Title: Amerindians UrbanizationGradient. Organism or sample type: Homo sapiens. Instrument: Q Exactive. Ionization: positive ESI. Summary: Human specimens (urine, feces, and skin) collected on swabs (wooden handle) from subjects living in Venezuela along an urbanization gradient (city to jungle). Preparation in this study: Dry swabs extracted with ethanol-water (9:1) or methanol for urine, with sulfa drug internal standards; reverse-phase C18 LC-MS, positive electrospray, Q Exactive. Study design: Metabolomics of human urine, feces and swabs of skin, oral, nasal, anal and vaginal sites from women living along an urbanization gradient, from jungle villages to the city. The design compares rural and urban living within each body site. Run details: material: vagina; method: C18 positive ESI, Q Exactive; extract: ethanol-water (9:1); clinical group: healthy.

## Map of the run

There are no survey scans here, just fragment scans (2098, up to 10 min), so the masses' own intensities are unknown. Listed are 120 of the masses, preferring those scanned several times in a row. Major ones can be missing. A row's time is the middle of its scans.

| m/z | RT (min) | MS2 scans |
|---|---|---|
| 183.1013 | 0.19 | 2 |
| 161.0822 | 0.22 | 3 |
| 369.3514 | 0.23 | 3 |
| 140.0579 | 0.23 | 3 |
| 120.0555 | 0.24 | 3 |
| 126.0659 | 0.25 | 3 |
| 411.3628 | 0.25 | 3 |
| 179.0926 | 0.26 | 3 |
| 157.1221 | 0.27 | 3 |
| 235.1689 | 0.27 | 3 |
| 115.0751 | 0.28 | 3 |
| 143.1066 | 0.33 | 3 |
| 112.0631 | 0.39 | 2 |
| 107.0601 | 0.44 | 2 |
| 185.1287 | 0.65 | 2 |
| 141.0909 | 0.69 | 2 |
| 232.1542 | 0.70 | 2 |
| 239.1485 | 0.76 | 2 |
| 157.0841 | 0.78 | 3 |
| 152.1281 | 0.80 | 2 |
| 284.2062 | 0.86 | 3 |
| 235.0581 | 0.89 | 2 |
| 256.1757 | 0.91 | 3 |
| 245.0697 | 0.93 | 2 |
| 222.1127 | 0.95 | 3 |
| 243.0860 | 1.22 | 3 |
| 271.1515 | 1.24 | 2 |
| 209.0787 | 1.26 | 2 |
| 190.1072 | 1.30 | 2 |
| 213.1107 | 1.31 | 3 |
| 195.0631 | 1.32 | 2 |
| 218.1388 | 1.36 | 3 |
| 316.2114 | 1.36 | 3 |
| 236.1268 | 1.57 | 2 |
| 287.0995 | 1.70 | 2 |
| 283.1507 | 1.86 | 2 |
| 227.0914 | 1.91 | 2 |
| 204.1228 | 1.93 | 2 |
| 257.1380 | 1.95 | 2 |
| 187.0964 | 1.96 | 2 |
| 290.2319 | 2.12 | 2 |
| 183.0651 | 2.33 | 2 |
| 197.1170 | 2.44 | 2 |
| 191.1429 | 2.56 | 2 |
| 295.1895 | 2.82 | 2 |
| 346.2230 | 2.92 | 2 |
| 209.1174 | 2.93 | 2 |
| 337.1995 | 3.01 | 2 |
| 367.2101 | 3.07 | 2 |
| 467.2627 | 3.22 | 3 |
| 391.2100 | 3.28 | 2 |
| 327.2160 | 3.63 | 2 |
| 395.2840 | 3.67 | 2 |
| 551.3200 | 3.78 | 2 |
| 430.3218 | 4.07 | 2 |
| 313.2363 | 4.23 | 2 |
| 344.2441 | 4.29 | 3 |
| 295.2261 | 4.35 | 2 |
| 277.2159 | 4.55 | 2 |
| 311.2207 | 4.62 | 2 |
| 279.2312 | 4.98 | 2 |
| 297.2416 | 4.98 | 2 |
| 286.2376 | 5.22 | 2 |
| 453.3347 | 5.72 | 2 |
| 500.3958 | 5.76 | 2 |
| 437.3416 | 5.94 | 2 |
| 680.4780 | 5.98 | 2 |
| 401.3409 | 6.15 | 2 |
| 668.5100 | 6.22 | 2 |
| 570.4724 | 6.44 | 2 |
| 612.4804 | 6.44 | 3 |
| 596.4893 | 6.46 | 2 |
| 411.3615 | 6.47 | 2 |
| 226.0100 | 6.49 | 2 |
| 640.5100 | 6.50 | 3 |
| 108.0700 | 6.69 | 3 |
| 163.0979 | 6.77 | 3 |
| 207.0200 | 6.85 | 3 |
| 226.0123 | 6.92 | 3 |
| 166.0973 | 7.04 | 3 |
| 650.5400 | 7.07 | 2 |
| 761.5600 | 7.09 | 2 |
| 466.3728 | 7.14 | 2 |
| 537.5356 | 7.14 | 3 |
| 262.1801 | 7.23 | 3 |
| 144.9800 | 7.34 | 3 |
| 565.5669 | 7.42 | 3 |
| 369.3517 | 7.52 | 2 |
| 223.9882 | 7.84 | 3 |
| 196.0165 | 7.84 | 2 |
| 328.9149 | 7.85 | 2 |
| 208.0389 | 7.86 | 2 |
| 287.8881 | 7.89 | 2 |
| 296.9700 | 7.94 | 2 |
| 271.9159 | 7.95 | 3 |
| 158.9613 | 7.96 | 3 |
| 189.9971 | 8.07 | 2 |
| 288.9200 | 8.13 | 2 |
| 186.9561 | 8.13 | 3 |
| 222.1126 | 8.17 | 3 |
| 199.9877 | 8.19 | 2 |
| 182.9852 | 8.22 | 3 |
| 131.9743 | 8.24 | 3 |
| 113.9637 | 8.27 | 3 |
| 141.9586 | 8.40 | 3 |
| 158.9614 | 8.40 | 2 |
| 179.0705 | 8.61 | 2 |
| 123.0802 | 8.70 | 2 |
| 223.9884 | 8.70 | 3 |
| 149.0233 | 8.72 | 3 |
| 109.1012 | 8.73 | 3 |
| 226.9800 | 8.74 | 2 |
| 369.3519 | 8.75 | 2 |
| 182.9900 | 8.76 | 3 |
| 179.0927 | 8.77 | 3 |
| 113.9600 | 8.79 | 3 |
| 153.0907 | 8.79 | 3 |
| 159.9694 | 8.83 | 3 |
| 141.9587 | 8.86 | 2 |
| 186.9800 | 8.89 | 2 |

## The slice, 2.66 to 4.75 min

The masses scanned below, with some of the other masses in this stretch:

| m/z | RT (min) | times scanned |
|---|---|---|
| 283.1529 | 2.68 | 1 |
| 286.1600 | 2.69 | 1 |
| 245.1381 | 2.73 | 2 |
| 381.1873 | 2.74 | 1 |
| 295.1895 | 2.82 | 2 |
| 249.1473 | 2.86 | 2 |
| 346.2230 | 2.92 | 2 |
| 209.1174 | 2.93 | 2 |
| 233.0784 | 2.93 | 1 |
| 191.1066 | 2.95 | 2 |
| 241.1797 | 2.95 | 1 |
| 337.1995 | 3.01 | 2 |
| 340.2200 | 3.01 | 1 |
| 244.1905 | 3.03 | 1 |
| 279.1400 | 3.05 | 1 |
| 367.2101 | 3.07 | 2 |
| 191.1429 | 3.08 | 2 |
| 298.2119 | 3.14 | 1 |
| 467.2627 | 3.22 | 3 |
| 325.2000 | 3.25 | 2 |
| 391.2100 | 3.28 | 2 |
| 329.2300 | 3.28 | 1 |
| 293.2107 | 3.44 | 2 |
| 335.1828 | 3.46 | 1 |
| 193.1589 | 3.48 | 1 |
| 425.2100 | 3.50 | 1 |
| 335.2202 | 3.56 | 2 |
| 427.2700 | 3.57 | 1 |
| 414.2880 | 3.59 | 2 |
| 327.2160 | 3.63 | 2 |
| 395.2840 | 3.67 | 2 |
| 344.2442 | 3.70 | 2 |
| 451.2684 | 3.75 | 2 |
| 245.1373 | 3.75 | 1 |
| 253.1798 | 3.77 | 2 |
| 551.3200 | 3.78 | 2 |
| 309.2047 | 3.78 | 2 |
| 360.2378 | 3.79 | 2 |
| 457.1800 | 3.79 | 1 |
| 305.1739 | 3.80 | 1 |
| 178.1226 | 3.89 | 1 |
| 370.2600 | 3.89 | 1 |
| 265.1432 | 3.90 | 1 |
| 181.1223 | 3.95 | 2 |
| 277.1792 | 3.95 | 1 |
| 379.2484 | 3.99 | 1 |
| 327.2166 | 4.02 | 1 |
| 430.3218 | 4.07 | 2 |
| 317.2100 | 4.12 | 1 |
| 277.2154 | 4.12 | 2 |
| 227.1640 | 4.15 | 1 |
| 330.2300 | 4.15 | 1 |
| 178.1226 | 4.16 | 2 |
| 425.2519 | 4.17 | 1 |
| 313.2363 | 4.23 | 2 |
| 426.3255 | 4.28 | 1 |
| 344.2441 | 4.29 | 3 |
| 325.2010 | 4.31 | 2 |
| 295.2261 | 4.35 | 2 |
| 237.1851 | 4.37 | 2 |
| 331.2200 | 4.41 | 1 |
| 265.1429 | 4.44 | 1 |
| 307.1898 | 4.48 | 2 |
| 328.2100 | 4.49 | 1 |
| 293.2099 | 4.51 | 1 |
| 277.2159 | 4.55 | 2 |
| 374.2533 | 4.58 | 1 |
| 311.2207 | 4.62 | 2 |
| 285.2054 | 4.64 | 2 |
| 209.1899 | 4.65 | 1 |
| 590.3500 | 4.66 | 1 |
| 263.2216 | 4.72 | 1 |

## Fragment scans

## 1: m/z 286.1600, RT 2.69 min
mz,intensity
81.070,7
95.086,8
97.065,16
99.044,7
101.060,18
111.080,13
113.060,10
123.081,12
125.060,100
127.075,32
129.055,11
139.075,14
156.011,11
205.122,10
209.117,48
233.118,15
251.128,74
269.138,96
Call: Small ions: 95.086 C7H11+, 81.070 C6H9+.

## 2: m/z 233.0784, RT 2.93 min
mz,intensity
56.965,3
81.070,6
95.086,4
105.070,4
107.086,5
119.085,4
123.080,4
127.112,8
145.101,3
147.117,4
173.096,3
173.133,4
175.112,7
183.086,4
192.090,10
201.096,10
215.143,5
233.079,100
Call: The ion is C11H14NaO4+. This ion alone may not settle the call.

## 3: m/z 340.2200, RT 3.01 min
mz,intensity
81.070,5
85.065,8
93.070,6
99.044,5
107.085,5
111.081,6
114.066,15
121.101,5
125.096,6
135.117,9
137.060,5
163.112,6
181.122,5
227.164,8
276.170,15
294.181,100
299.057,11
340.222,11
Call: Small ions: 135.117 C10H15+, 107.085 C8H11+, 93.070 C7H9+, 81.070 C6H9+.

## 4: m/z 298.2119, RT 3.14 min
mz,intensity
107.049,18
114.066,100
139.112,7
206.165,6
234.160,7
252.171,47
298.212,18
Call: Ion C15H28N3O3+, likely [M+H]+ of C15H27N3O3; structure open. This scan alone may not settle the call. Estimated probability 0.73.
Peak formulas, by exact mass:
  298.212 C15H28N3O3+ (precursor)
  252.171 C13H22N3O2+
  234.160 C13H20N3O+
  206.165 C12H20N3+
  139.112 C9H15O+
  114.066 C4H8N3O+
  107.049 C7H7O+

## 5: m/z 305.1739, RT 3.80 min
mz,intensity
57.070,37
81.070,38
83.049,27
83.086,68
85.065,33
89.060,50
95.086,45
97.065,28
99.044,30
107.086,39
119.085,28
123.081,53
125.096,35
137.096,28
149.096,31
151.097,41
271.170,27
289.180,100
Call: Best ion formula, uncertain: C18H25O4+. This ion alone may not settle the call. Estimated probability 0.82.
Peak formulas, by exact mass:
  151.097 C6H15O4+
  149.096 C10H13O+
  137.096 C9H13O+
  119.085 C9H11+
  107.086 C8H11+
  99.044 C5H7O2+
  97.065 C6H9O+
  95.086 C7H11+
  85.065 C5H9O+
  83.086 C6H11+
  83.049 C5H7O+
  81.070 C6H9+
  57.070 C4H9+

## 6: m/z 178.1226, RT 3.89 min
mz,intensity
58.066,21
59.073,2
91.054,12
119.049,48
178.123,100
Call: The ion is C11H16NO+. Estimated probability 1.00.
Peak formulas, by exact mass:
  178.123 C11H16NO+ (precursor)
  119.049 C8H7O+
  91.054 C7H7+
  58.066 C3H8N+
Structure candidates for C11H16NO [M]+, most likely first:
  31% (3-formylphenyl)methyl-trimethylazanium, C[N+](C)(C)Cc1cccc(C=O)c1
  27% (2-formylphenyl)methyl-trimethylazanium, C[N+](C)(C)Cc1ccccc1C=O
  16% trimethyl(phenacyl)azanium, C[N+](C)(C)CC(=O)c1ccccc1
  4% (4-formylphenyl)methyl-trimethylazanium, C[N+](C)(C)Cc1ccc(C=O)cc1
  22% other

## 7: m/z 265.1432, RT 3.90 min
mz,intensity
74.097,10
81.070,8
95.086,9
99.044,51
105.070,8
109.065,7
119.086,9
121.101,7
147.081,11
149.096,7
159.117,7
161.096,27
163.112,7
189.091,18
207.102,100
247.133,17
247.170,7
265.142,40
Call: The ion is C15H21O4+. Estimated probability 1.00.
Peak formulas, by exact mass:
  265.142 C15H21O4+ (precursor)
  247.133 C15H19O3+
  207.102 C12H15O3+
  189.091 C12H13O2+
  163.112 C11H15O+
  161.096 C11H13O+
  159.117 C12H15+
  149.096 C10H13O+
  147.081 C10H11O+
  119.086 C9H11+
  109.065 C7H9O+
  105.070 C8H9+
  99.044 C5H7O2+
  95.086 C7H11+
  81.070 C6H9+
Structure candidates, most likely first:
  6% CC(=O)CCC1=C(C)CC2OC(=O)C(C)C2CC1=O as [M+H]+
  6% 4,4-bis(2-oxopropyl)nonane-2,5,8-trione, CC(=O)CCC(=O)C(CC(C)=O)(CC(C)=O)CC(C)=O as [M+H-H2O]+
  88% other

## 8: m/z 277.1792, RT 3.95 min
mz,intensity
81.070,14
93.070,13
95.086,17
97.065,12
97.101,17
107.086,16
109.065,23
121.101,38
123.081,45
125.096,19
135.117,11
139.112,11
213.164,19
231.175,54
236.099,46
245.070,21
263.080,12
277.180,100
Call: The ion is C17H25O3+. Estimated probability 1.00.
Peak formulas, by exact mass:
  277.180 C17H25O3+ (precursor)
  231.175 C16H23O+
  213.164 C16H21+
  139.112 C9H15O+
  135.117 C10H15+
  109.065 C7H9O+
  107.086 C8H11+
  97.101 C7H13+
  97.065 C6H9O+
  95.086 C7H11+
  93.070 C7H9+
  81.070 C6H9+
Structure candidates for C17H24O3 [M+H]+, most likely first:
  44% 13-Keto-8(14)-Podocarpen-18-oic acid, CC1(C(=O)O)CCCC2(C)C3CCC(=O)C=C3CCC12
  56% other

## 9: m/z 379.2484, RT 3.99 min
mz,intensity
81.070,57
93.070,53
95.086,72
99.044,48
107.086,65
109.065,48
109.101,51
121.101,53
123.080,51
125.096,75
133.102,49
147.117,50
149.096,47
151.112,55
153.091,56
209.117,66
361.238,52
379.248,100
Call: Ion C22H35O5+, likely [M+H]+ of C22H34O5; structure open. Estimated probability 0.81.
Peak formulas, by exact mass:
  379.248 C22H35O5+ (precursor)
  361.238 C22H33O4+
  209.117 C12H17O3+
  153.091 C9H13O2+
  151.112 C10H15O+
  149.096 C10H13O+
  147.117 C11H15+
  109.101 C8H13+
  109.065 C7H9O+
  107.086 C8H11+
  99.044 C5H7O2+
  95.086 C7H11+
  93.070 C7H9+
  81.070 C6H9+

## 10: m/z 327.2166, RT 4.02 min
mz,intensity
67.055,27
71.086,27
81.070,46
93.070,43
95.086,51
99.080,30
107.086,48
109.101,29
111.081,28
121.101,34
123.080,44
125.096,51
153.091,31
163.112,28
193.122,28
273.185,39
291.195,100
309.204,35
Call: Ion C18H31O5+, likely [M+H]+ of C18H30O5; structure open. Estimated probability 0.80.
Peak formulas, by exact mass:
  291.195 C18H27O3+
  273.185 C18H25O2+
  193.122 C12H17O2+
  163.112 C11H15O+
  153.091 C9H13O2+
  111.081 C7H11O+
  109.101 C8H13+
  107.086 C8H11+
  99.080 C6H11O+
  95.086 C7H11+
  93.070 C7H9+
  81.070 C6H9+
  71.086 C5H11+
  67.055 C5H7+

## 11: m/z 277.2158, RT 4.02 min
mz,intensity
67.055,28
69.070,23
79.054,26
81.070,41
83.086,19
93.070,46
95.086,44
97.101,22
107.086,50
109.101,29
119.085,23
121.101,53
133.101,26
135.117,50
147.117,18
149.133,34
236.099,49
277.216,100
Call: The ion is C18H29O2+. Estimated probability 0.95.
Peak formulas, by exact mass:
  277.216 C18H29O2+ (precursor)
  149.133 C11H17+
  147.117 C11H15+
  135.117 C10H15+
  119.085 C9H11+
  109.101 C8H13+
  107.086 C8H11+
  97.101 C7H13+
  95.086 C7H11+
  93.070 C7H9+
  83.086 C6H11+
  81.070 C6H9+
  79.054 C6H7+
  69.070 C5H9+
  67.055 C5H7+

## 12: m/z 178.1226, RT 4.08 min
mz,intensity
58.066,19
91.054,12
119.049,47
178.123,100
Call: The ion is C11H16NO+. Estimated probability 1.00. Likely class: Benzene and substituted derivatives.
Peak formulas, by exact mass:
  178.123 C11H16NO+ (precursor)
  119.049 C8H7O+
  91.054 C7H7+
  58.066 C3H8N+
Structure candidates for C11H16NO [M]+, most likely first:
  31% (3-formylphenyl)methyl-trimethylazanium, C[N+](C)(C)Cc1cccc(C=O)c1
  27% (2-formylphenyl)methyl-trimethylazanium, C[N+](C)(C)Cc1ccccc1C=O
  16% trimethyl(phenacyl)azanium, C[N+](C)(C)CC(=O)c1ccccc1
  4% (4-formylphenyl)methyl-trimethylazanium, C[N+](C)(C)Cc1ccc(C=O)cc1
  22% other

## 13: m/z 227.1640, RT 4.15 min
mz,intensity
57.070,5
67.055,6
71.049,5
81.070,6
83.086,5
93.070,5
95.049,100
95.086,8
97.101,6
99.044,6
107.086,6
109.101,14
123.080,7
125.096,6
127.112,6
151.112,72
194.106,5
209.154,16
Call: Ion C13H23O3+, likely [M+H]+ of C13H22O3; structure open. Estimated probability 0.92.
Peak formulas, by exact mass:
  209.154 C13H21O2+
  151.112 C10H15O+
  127.112 C8H15O+
  109.101 C8H13+
  107.086 C8H11+
  99.044 C5H7O2+
  97.101 C7H13+
  95.086 C7H11+
  95.049 C6H7O+
  93.070 C7H9+
  83.086 C6H11+
  81.070 C6H9+
  71.049 C4H7O+
  67.055 C5H7+
  57.070 C4H9+

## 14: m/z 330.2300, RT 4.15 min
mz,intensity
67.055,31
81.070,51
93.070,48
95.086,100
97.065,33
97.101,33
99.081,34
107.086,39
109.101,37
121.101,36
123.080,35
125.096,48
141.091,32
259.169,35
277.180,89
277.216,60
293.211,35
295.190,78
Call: Small ions: 109.101 C8H13+, 107.086 C8H11+, 97.101 C7H13+, 95.086 C7H11+, 93.070 C7H9+, 81.070 C6H9+, 67.055 C5H7+.

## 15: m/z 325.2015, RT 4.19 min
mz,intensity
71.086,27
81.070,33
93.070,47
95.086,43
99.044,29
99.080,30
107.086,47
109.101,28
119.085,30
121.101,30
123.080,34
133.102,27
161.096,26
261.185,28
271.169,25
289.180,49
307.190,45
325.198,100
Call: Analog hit: FA 18:2;O3 | [M+H-2H2O]+ | delta +31.9898 | +O2. That gives C18H29O5+. Reads as two more oxygens. The formula is firmer than the structure.
Peak formulas, by exact mass:
  325.198 C18H29O5+ (precursor)
  307.190 C18H27O4+
  289.180 C18H25O3+
  271.169 C18H23O2+
  261.185 C17H25O2+
  119.085 C9H11+
  109.101 C8H13+
  107.086 C8H11+
  99.044 C5H7O2+
  95.086 C7H11+
  93.070 C7H9+
  81.070 C6H9+

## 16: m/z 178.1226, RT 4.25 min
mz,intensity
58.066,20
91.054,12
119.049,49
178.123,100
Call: The ion is C11H16NO+. Estimated probability 1.00. Likely class: Benzene and substituted derivatives.
Peak formulas, by exact mass:
  178.123 C11H16NO+ (precursor)
  119.049 C8H7O+
  91.054 C7H7+
  58.066 C3H8N+
Structure candidates for C11H16NO [M]+, most likely first:
  31% (3-formylphenyl)methyl-trimethylazanium, C[N+](C)(C)Cc1cccc(C=O)c1
  27% (2-formylphenyl)methyl-trimethylazanium, C[N+](C)(C)Cc1ccccc1C=O
  16% trimethyl(phenacyl)azanium, C[N+](C)(C)CC(=O)c1ccccc1
  4% (4-formylphenyl)methyl-trimethylazanium, C[N+](C)(C)Cc1ccc(C=O)cc1
  22% other

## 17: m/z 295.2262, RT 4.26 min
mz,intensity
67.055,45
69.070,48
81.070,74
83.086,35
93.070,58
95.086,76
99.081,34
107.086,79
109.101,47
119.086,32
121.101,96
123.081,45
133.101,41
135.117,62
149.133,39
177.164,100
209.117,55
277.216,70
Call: The ion is C18H31O3+. Estimated probability 1.00.
Peak formulas, by exact mass:
  277.216 C18H29O2+
  209.117 C12H17O3+
  177.164 C13H21+
  149.133 C11H17+
  135.117 C10H15+
  119.086 C9H11+
  109.101 C8H13+
  107.086 C8H11+
  99.081 C6H11O+
  95.086 C7H11+
  93.070 C7H9+
  83.086 C6H11+
  81.070 C6H9+
  69.070 C5H9+
  67.055 C5H7+

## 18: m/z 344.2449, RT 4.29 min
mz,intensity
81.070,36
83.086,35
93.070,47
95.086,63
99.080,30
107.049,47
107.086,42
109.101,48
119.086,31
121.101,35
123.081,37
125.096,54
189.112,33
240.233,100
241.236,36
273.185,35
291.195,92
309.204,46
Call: The ion is C18H34NO5+. Estimated probability 0.98.
Peak formulas, by exact mass:
  309.204 C18H29O4+
  291.195 C18H27O3+
  273.185 C18H25O2+
  240.233 C15H30NO+
  189.112 C9H17O4+
  119.086 C9H11+
  109.101 C8H13+
  107.086 C8H11+
  107.049 C7H7O+
  99.080 C6H11O+
  95.086 C7H11+
  93.070 C7H9+
  83.086 C6H11+
  81.070 C6H9+

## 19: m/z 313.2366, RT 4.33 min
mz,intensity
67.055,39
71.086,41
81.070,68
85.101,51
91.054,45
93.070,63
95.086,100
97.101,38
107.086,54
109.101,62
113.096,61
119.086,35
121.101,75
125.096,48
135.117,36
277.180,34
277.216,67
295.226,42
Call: The ion is C18H33O4+. Estimated probability 1.00.
Peak formulas, by exact mass:
  295.226 C18H31O3+
  277.216 C18H29O2+
  135.117 C10H15+
  119.086 C9H11+
  113.096 C7H13O+
  109.101 C8H13+
  107.086 C8H11+
  97.101 C7H13+
  95.086 C7H11+
  93.070 C7H9+
  91.054 C7H7+
  85.101 C6H13+
  81.070 C6H9+
  71.086 C5H11+
  67.055 C5H7+

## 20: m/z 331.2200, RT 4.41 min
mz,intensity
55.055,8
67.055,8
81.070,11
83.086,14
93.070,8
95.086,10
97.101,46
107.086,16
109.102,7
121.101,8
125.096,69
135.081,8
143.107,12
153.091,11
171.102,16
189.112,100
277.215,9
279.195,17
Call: Small ions: 109.102 C8H13+, 107.086 C8H11+, 97.101 C7H13+, 95.086 C7H11+, 93.070 C7H9+, 83.086 C6H11+, 81.070 C6H9+, 67.055 C5H7+, 55.055 C4H7+.

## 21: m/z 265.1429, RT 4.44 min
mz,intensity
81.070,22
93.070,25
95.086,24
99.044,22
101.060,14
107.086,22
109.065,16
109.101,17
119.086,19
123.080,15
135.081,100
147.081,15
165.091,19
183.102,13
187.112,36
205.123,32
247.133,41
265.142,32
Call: The ion is C15H21O4+. Estimated probability 1.00.
Peak formulas, by exact mass:
  265.142 C15H21O4+ (precursor)
  247.133 C15H19O3+
  205.123 C13H17O2+
  187.112 C13H15O+
  183.102 C10H15O3+
  165.091 C10H13O2+
  147.081 C10H11O+
  135.081 C9H11O+
  119.086 C9H11+
  109.101 C8H13+
  109.065 C7H9O+
  107.086 C8H11+
  101.060 C5H9O2+
  99.044 C5H7O2+
  95.086 C7H11+
  93.070 C7H9+
  81.070 C6H9+

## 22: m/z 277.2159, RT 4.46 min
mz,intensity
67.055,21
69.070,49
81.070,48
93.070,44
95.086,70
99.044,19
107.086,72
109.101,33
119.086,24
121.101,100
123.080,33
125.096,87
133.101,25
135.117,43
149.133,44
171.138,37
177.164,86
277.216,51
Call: The ion is C18H29O2+. Estimated probability 1.00. Likely class: Prenol lipids.
Peak formulas, by exact mass:
  277.216 C18H29O2+ (precursor)
  177.164 C13H21+
  171.138 C10H19O2+
  149.133 C11H17+
  135.117 C10H15+
  119.086 C9H11+
  109.101 C8H13+
  107.086 C8H11+
  99.044 C5H7O2+
  95.086 C7H11+
  93.070 C7H9+
  81.070 C6H9+
  69.070 C5H9+
  67.055 C5H7+

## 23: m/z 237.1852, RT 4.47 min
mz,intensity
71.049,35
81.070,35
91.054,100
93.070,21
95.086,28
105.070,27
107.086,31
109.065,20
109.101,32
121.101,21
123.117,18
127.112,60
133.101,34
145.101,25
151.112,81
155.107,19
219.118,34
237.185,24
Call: The ion is C15H25O2+. Estimated probability 1.00.
Peak formulas, by exact mass:
  237.185 C15H25O2+ (precursor)
  155.107 C9H15O2+
  151.112 C10H15O+
  127.112 C8H15O+
  123.117 C9H15+
  109.101 C8H13+
  109.065 C7H9O+
  107.086 C8H11+
  105.070 C8H9+
  95.086 C7H11+
  93.070 C7H9+
  91.054 C7H7+
  81.070 C6H9+
  71.049 C4H7O+

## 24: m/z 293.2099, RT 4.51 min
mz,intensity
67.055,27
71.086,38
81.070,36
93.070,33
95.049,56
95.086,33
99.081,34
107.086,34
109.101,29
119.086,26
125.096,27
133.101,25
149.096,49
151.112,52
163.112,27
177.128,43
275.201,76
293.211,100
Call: The ion is C18H29O3+. Estimated probability 1.00.
Peak formulas, by exact mass:
  293.211 C18H29O3+ (precursor)
  275.201 C18H27O2+
  177.128 C12H17O+
  163.112 C11H15O+
  151.112 C10H15O+
  149.096 C10H13O+
  119.086 C9H11+
  109.101 C8H13+
  107.086 C8H11+
  99.081 C6H11O+
  95.086 C7H11+
  95.049 C6H7O+
  93.070 C7H9+
  81.070 C6H9+
  71.086 C5H11+
  67.055 C5H7+

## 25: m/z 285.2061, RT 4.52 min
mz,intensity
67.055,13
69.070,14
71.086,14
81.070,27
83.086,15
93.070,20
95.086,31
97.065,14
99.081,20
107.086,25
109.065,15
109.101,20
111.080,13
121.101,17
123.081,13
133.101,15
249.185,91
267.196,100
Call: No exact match. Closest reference: FA 18:2;O3 ([M+H-H2O]+ 311.2217), shifted by -26.0157 (-C2H2). That gives C16H29O4+. The scaffold is a hypothesis.
Peak formulas, by exact mass:
  267.196 C16H27O3+
  249.185 C16H25O2+
  111.080 C7H11O+
  109.101 C8H13+
  109.065 C7H9O+
  107.086 C8H11+
  99.081 C6H11O+
  97.065 C6H9O+
  95.086 C7H11+
  93.070 C7H9+
  83.086 C6H11+
  81.070 C6H9+
  71.086 C5H11+
  69.070 C5H9+
  67.055 C5H7+

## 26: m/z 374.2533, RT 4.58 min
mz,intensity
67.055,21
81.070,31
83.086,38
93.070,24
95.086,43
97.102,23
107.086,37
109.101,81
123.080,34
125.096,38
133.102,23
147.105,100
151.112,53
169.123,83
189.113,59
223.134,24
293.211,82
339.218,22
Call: Neutral losses: H2O + NH3 to 339.218. Candidate ion formulas, none certain: C19H36NO6+ 0.73. Assuming C19H36NO6+: assigned product ions: 339.218 C19H31O5+, 293.211 C18H29O3+, 189.113 C9H17O4+, 169.123 C10H17O2+, 151.112 C10H15O+, 109.101 C8H13+, 107.086 C8H11+, 97.102 C7H13+, 95.086 C7H11+, 93.070 C7H9+, 83.086 C6H11+, 81.070 C6H9+, 67.055 C5H7+.

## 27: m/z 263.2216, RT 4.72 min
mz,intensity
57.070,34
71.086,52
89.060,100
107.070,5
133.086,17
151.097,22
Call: [M+H]+ of C14H30O4, probably 2-[2-(2-octoxyethoxy)ethoxy]ethanol, CCCCCCCCOCCOCCOCCO. Estimated probability 0.71.
Peak formulas, by exact mass:
  151.097 C6H15O4+
  107.070 C4H11O3+
  71.086 C5H11+
  57.070 C4H9+
Structure candidates for C14H30O4 [M+H]+, most likely first:
  71% 2-[2-(2-octoxyethoxy)ethoxy]ethanol, CCCCCCCCOCCOCCOCCO
  4% 2-[2-[2-(2-ethylhexoxy)ethoxy]ethoxy]ethanol, CCCCC(CC)COCCOCCOCCO
  25% other

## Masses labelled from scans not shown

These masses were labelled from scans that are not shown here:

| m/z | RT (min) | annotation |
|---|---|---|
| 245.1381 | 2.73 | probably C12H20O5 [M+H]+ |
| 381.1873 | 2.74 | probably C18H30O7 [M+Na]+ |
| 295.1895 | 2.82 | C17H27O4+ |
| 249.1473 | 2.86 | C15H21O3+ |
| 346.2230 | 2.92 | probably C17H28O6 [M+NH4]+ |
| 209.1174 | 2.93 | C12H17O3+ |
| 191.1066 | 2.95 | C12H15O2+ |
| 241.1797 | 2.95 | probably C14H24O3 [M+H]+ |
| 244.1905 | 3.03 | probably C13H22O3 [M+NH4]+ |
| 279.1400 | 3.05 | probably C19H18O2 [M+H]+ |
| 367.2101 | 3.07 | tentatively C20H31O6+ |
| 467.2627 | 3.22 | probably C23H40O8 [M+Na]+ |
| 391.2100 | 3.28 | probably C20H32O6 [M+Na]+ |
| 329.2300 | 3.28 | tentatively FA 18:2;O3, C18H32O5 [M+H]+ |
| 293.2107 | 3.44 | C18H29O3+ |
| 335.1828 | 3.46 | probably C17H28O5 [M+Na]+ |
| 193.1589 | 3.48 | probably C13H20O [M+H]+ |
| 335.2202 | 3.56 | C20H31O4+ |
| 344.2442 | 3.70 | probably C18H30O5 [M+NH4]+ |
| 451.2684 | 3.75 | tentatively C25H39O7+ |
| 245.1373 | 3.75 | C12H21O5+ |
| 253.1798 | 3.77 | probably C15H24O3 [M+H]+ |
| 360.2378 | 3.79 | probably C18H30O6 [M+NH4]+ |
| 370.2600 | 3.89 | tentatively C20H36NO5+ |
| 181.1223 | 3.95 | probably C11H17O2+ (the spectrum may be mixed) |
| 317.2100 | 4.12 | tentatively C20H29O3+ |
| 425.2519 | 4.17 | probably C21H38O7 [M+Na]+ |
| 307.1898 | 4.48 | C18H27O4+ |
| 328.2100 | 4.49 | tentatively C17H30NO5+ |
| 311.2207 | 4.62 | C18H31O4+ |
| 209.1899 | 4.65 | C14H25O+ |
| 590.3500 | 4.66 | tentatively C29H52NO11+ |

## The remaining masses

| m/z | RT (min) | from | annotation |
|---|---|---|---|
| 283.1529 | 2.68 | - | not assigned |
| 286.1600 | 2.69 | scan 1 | not assigned |
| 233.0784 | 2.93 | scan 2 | probably C11H14NaO4+ |
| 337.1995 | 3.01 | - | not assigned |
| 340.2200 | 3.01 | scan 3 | not assigned |
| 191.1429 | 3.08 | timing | probably [M+H-2H2O]+ of the molecule that gives 244.1905 (C13H22O3) |
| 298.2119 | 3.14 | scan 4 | probably C15H27N3O3 [M+H]+ |
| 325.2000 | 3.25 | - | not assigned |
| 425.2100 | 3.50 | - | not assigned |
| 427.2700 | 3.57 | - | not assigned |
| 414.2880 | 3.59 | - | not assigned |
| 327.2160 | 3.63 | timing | probably [M+H]+ of the molecule that gives 344.2442 (C18H30O5) |
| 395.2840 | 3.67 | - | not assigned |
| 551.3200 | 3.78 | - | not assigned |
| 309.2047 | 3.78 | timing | probably [M+H-H2O]+ of the molecule that gives 344.2442 (C18H30O5) |
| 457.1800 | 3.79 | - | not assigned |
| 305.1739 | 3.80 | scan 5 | tentatively C18H25O4+ |
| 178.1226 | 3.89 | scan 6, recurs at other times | C11H16NO+ (perhaps background, or a peak's tail) |
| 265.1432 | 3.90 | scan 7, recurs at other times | C15H21O4+ (perhaps background, or a peak's tail) |
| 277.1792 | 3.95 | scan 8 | C17H25O3+ |
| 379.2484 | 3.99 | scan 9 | probably C22H34O5 [M+H]+ |
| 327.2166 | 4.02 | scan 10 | probably C18H30O5 [M+H]+ |
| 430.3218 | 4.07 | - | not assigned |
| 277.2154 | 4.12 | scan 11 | C18H29O2+ |
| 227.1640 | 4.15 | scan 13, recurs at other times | probably C13H22O3 [M+H]+ (perhaps background, or a peak's tail) |
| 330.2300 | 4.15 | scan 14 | not assigned |
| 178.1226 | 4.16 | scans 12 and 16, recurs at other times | C11H16NO+ (perhaps background, or a peak's tail) |
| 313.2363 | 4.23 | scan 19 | C18H33O4+ |
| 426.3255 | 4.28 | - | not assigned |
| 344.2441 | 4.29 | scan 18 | C18H34NO5+ |
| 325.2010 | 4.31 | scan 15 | C18H29O5+ |
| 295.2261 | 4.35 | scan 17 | C18H31O3+ |
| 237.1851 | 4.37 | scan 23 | C15H25O2+ |
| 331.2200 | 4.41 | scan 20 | not assigned |
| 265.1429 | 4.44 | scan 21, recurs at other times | C15H21O4+ (perhaps background, or a peak's tail) |
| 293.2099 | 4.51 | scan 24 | C18H29O3+ |
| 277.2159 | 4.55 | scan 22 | C18H29O2+ |
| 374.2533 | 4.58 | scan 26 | not assigned |
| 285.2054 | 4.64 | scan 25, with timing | C16H29O4+, though it may just be [M+Na]+ of the molecule that gives 263.2216 (likely 2-[2-(2-octoxyethoxy)ethoxy]ethanol), usually a lab contaminant |
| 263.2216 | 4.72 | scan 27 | likely 2-[2-(2-octoxyethoxy)ethoxy]ethanol, C14H30O4 [M+H]+, usually a lab contaminant |

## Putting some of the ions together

- At 3.03 min, 2 masses probably come from one molecule, C13H22O3: 244.1905 [M+NH4]+ and 191.1429 [M+H-2H2O]+.
- At 3.70 min, 3 masses probably come from one molecule, C18H30O5: 344.2442 [M+NH4]+, 327.2160 [M+H]+ and 309.2047 [M+H-H2O]+.